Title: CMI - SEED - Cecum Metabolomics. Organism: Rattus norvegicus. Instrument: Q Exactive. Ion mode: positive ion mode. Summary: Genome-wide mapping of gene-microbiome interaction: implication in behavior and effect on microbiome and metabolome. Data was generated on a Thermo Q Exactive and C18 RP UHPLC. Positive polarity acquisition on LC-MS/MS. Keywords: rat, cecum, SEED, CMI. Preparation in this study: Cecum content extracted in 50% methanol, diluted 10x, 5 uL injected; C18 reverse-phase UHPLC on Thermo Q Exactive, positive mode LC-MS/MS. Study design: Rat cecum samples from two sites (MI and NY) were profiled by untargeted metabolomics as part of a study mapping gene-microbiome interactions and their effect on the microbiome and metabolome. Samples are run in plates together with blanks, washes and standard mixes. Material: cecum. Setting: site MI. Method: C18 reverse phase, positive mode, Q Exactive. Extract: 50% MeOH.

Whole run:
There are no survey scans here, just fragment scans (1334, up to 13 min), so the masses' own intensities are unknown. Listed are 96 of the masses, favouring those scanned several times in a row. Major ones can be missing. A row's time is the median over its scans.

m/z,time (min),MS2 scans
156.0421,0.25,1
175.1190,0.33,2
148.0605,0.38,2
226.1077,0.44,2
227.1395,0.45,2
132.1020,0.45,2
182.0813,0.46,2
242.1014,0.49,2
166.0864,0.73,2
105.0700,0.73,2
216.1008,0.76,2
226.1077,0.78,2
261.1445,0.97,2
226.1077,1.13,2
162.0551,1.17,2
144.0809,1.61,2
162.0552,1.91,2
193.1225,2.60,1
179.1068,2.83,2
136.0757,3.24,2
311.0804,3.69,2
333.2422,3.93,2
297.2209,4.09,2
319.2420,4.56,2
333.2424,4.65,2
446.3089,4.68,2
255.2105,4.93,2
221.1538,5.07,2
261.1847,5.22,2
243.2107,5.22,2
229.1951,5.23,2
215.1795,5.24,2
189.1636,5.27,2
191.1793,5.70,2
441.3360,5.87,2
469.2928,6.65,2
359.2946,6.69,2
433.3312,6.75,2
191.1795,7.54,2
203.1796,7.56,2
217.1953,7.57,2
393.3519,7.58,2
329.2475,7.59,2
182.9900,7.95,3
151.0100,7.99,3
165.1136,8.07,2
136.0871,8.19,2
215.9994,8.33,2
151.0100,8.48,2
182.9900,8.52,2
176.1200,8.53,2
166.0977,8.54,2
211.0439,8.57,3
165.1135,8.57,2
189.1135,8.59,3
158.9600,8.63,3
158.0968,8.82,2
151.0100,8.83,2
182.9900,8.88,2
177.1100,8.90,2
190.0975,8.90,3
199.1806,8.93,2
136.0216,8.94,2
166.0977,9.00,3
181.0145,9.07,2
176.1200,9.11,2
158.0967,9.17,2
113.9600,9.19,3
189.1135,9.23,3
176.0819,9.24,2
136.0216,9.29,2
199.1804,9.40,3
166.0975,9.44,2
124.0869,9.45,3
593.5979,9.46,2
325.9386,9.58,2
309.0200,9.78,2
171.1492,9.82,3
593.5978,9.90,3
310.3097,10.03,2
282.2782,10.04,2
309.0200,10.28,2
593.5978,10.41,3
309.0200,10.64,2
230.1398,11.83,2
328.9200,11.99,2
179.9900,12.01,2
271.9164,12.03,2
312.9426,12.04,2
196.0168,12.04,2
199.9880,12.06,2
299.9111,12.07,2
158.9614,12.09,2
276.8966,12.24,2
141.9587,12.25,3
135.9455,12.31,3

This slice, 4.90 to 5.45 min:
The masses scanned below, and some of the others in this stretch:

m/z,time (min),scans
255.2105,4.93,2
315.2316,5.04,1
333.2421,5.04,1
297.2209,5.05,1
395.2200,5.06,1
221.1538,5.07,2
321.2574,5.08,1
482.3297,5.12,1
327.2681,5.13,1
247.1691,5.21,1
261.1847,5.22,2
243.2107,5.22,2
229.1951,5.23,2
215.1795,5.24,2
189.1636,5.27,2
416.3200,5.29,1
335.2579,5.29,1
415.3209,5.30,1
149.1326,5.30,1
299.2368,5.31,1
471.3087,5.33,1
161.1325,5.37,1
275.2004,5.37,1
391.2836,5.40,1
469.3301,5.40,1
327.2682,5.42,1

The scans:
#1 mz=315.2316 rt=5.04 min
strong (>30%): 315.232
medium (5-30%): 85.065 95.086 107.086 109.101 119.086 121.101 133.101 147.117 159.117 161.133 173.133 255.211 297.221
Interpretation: The ion is C21H31O2+. Likely class: Steroids and steroid derivatives.
Annotated peaks: m/z 85.065 C5H9O+; m/z 95.086 C7H11+; m/z 107.086 C8H11+; m/z 109.101 C8H13+; m/z 119.086 C9H11+ (C12H20O2 lost); m/z 121.101 C9H13+ (C12H18O2 lost); m/z 133.101 C10H13+ (C11H18O2 lost); m/z 147.117 C11H15+ (C10H16O2 lost); m/z 159.117 C12H15+ (C9H16O2 lost); m/z 161.133 C12H17+ (C9H14O2 lost); m/z 173.133 C13H17+ (C8H14O2 lost); m/z 255.211 C19H27+ (C2H4O2 lost); m/z 297.221 C21H29O+ (H2O lost); m/z 315.232 precursor

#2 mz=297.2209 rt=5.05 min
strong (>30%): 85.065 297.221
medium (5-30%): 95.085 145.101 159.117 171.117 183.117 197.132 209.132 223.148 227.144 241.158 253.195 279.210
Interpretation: The ion is C21H29O+.
Annotated peaks: m/z 85.065 C5H9O+; m/z 95.085 C7H11+; m/z 145.101 C11H13+ (C10H16O lost); m/z 159.117 C12H15+ (C9H14O lost); m/z 171.117 C13H15+ (C8H14O lost); m/z 183.117 C14H15+ (C7H14O lost); m/z 197.132 C15H17+ (C6H12O lost); m/z 209.132 C16H17+ (C5H12O lost); m/z 223.148 C17H19+ (C4H10O lost); m/z 227.144 C16H19O+ (C5H10 lost); m/z 241.158 C17H21O+ (C4H8 lost); m/z 253.195 C19H25+ (C2H4O lost); m/z 279.210 C21H27+ (H2O lost); m/z 297.221 precursor

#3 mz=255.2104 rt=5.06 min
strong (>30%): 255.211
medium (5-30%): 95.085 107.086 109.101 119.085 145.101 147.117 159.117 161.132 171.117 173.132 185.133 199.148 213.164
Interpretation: The ion is C19H27+.
Annotated peaks: m/z 95.085 C7H11+ (C12H16 lost); m/z 107.086 C8H11+ (C11H16 lost); m/z 109.101 C8H13+ (C11H14 lost); m/z 119.085 C9H11+ (C10H16 lost); m/z 145.101 C11H13+ (C8H14 lost); m/z 147.117 C11H15+ (C8H12 lost); m/z 159.117 C12H15+ (C7H12 lost); m/z 161.132 C12H17+ (C7H10 lost); m/z 171.117 C13H15+ (C6H12 lost); m/z 173.132 C13H17+ (C6H10 lost); m/z 185.133 C14H17+ (C5H10 lost); m/z 199.148 C15H19+ (C4H8 lost); m/z 213.164 C16H21+ (C3H6 lost); m/z 255.211 precursor

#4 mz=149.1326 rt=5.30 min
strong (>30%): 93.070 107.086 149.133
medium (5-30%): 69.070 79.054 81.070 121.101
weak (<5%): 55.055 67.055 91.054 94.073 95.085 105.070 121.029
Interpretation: The ion is C11H17+.
Annotated peaks: m/z 55.055 C4H7+ (C7H10 lost); m/z 69.070 C5H9+ (C6H8 lost); m/z 79.054 C6H7+ (C5H10 lost); m/z 81.070 C6H9+ (C5H8 lost); m/z 91.054 C7H7+ (C4H10 lost); m/z 93.070 C7H9+ (C4H8 lost); m/z 107.086 C8H11+ (C3H6 lost); m/z 121.101 C9H13+ (C2H4 lost); m/z 149.133 precursor

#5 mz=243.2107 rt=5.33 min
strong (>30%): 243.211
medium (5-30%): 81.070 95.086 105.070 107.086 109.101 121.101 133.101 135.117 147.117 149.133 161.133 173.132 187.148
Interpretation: The ion is C18H27+.
Annotated peaks: m/z 81.070 C6H9+ (C12H18 lost); m/z 95.086 C7H11+ (C11H16 lost); m/z 105.070 C8H9+ (C10H18 lost); m/z 107.086 C8H11+ (C10H16 lost); m/z 109.101 C8H13+ (C10H14 lost); m/z 121.101 C9H13+ (C9H14 lost); m/z 133.101 C10H13+ (C8H14 lost); m/z 135.117 C10H15+ (C8H12 lost); m/z 147.117 C11H15+ (C7H12 lost); m/z 149.133 C11H17+ (C7H10 lost); m/z 161.133 C12H17+ (C6H10 lost); m/z 173.132 C13H17+ (C5H10 lost); m/z 187.148 C14H19+ (C4H8 lost); m/z 243.211 precursor

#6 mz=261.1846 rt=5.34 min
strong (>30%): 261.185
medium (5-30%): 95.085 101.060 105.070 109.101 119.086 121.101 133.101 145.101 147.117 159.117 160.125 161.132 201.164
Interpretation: The ion is C17H25O2+.
Annotated peaks: m/z 95.085 C7H11+ (C10H14O2 lost); m/z 101.060 C5H9O2+ (C12H16 lost); m/z 105.070 C8H9+ (C9H16O2 lost); m/z 109.101 C8H13+ (C9H12O2 lost); m/z 119.086 C9H11+ (C8H14O2 lost); m/z 121.101 C9H13+ (C8H12O2 lost); m/z 133.101 C10H13+ (C7H12O2 lost); m/z 145.101 C11H13+ (C6H12O2 lost); m/z 147.117 C11H15+ (C6H10O2 lost); m/z 159.117 C12H15+ (C5H10O2 lost); m/z 160.125 C12H16+•; m/z 161.132 C12H17+ (C5H8O2 lost); m/z 201.164 C15H21+ (C2H4O2 lost); m/z 261.185 precursor

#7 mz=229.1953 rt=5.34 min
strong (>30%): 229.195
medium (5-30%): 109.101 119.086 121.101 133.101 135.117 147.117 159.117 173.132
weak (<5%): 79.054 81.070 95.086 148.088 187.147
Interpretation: The ion is C17H25+.
Annotated peaks: m/z 79.054 C6H7+ (C11H18 lost); m/z 81.070 C6H9+ (C11H16 lost); m/z 95.086 C7H11+ (C10H14 lost); m/z 109.101 C8H13+ (C9H12 lost); m/z 119.086 C9H11+ (C8H14 lost); m/z 121.101 C9H13+ (C8H12 lost); m/z 133.101 C10H13+ (C7H12 lost); m/z 135.117 C10H15+ (C7H10 lost); m/z 147.117 C11H15+ (C6H10 lost); m/z 159.117 C12H15+ (C5H10 lost); m/z 173.132 C13H17+ (C4H8 lost); m/z 229.195 precursor

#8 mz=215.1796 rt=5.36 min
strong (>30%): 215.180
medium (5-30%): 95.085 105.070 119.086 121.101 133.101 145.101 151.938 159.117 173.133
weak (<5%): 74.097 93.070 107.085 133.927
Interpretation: The ion is C16H23+.
Annotated peaks: m/z 93.070 C7H9+ (C9H14 lost); m/z 95.085 C7H11+ (C9H12 lost); m/z 105.070 C8H9+ (C8H14 lost); m/z 107.085 C8H11+ (C8H12 lost); m/z 119.086 C9H11+ (C7H12 lost); m/z 121.101 C9H13+ (C7H10 lost); m/z 133.101 C10H13+ (C6H10 lost); m/z 145.101 C11H13+ (C5H10 lost); m/z 159.117 C12H15+ (C4H8 lost); m/z 173.133 C13H17+ (C3H6 lost); m/z 215.180 precursor

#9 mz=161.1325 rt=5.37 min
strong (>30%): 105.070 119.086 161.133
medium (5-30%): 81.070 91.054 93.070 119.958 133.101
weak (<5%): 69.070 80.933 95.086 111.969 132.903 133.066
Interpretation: The ion is C12H17+.
Annotated peaks: m/z 69.070 C5H9+ (C7H8 lost); m/z 81.070 C6H9+ (C6H8 lost); m/z 91.054 C7H7+ (C5H10 lost); m/z 93.070 C7H9+ (C5H8 lost); m/z 95.086 C7H11+ (C5H6 lost); m/z 105.070 C8H9+ (C4H8 lost); m/z 119.086 C9H11+ (C3H6 lost); m/z 133.101 C10H13+ (C2H4 lost); m/z 161.133 precursor

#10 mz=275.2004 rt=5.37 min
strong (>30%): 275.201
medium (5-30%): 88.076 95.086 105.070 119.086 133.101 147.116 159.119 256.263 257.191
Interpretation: The ion is C18H27O2+.
Annotated peaks: m/z 95.086 C7H11+ (C11H16O2 lost); m/z 105.070 C8H9+ (C10H18O2 lost); m/z 119.086 C9H11+ (C9H16O2 lost); m/z 133.101 C10H13+ (C8H14O2 lost); m/z 147.116 C11H15+ (C7H12O2 lost); m/z 275.201 precursor

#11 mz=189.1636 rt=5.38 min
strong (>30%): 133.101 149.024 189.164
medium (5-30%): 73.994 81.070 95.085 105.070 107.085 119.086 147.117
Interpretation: The ion is C14H21+.
Annotated peaks: m/z 81.070 C6H9+ (C8H12 lost); m/z 95.085 C7H11+ (C7H10 lost); m/z 105.070 C8H9+ (C6H12 lost); m/z 107.085 C8H11+ (C6H10 lost); m/z 119.086 C9H11+ (C5H10 lost); m/z 133.101 C10H13+ (C4H8 lost); m/z 147.117 C11H15+ (C3H6 lost); m/z 189.164 precursor

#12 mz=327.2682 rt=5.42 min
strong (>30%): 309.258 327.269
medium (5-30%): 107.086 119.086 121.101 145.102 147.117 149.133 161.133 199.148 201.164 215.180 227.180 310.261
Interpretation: The ion is C23H35O+. Likely class: Steroids and steroid derivatives.
Annotated peaks: m/z 107.086 C8H11+; m/z 119.086 C9H11+; m/z 121.101 C9H13+; m/z 145.102 C11H13+ (C12H22O lost); m/z 147.117 C11H15+ (C12H20O lost); m/z 149.133 C11H17+ (C12H18O lost); m/z 161.133 C12H17+ (C11H18O lost); m/z 199.148 C15H19+ (C8H16O lost); m/z 201.164 C15H21+ (C8H14O lost); m/z 215.180 C16H23+ (C7H12O lost); m/z 227.180 C17H23+ (C6H12O lost); m/z 309.258 C23H33+ (H2O lost); m/z 327.269 precursor
Candidates for C23H34O [M+H]+, with the chance of each: C=C1C=CCC23CCC4C(CCC5CC(O)CCC54C)C2CCC13 7%; C#CC(C)C1CCC2C3CC=C4CC(O)CCC4(C)C3CCC12C 6%; CC1CC(O)CC2CCC3=C4CCC5CCCCC5C4=CCC3C12 3%; something else 84%

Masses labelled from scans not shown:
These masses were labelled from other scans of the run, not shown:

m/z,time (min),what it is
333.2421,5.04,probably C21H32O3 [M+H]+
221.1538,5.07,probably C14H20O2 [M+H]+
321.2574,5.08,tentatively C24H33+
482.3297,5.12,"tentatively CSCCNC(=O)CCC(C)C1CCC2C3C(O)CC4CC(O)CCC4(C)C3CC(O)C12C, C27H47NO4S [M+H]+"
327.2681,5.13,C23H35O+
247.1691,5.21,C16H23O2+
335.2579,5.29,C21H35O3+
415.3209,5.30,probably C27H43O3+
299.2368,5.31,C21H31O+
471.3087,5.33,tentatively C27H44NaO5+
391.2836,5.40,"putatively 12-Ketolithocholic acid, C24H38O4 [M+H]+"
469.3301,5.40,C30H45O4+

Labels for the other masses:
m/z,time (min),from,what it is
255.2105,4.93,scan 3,C19H27+
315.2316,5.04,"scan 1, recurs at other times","C21H31O2+ (perhaps background, or a peak's tail)"
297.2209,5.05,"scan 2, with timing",probably [M+H-2H2O]+ of the molecule that gives 333.2421 (C21H32O3)
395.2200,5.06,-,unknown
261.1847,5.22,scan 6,C17H25O2+
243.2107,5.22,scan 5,C18H27+
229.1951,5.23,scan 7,C17H25+
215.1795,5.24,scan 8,C16H23+
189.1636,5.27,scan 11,C14H21+
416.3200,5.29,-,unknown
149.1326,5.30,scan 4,C11H17+
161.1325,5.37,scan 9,C12H17+
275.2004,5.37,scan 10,C18H27O2+
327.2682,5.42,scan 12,C23H35O+

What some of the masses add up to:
- At 5.04 min, 2 masses probably come from one molecule, C21H32O3: 333.2421 [M+H]+ and 297.2209 [M+H-2H2O]+.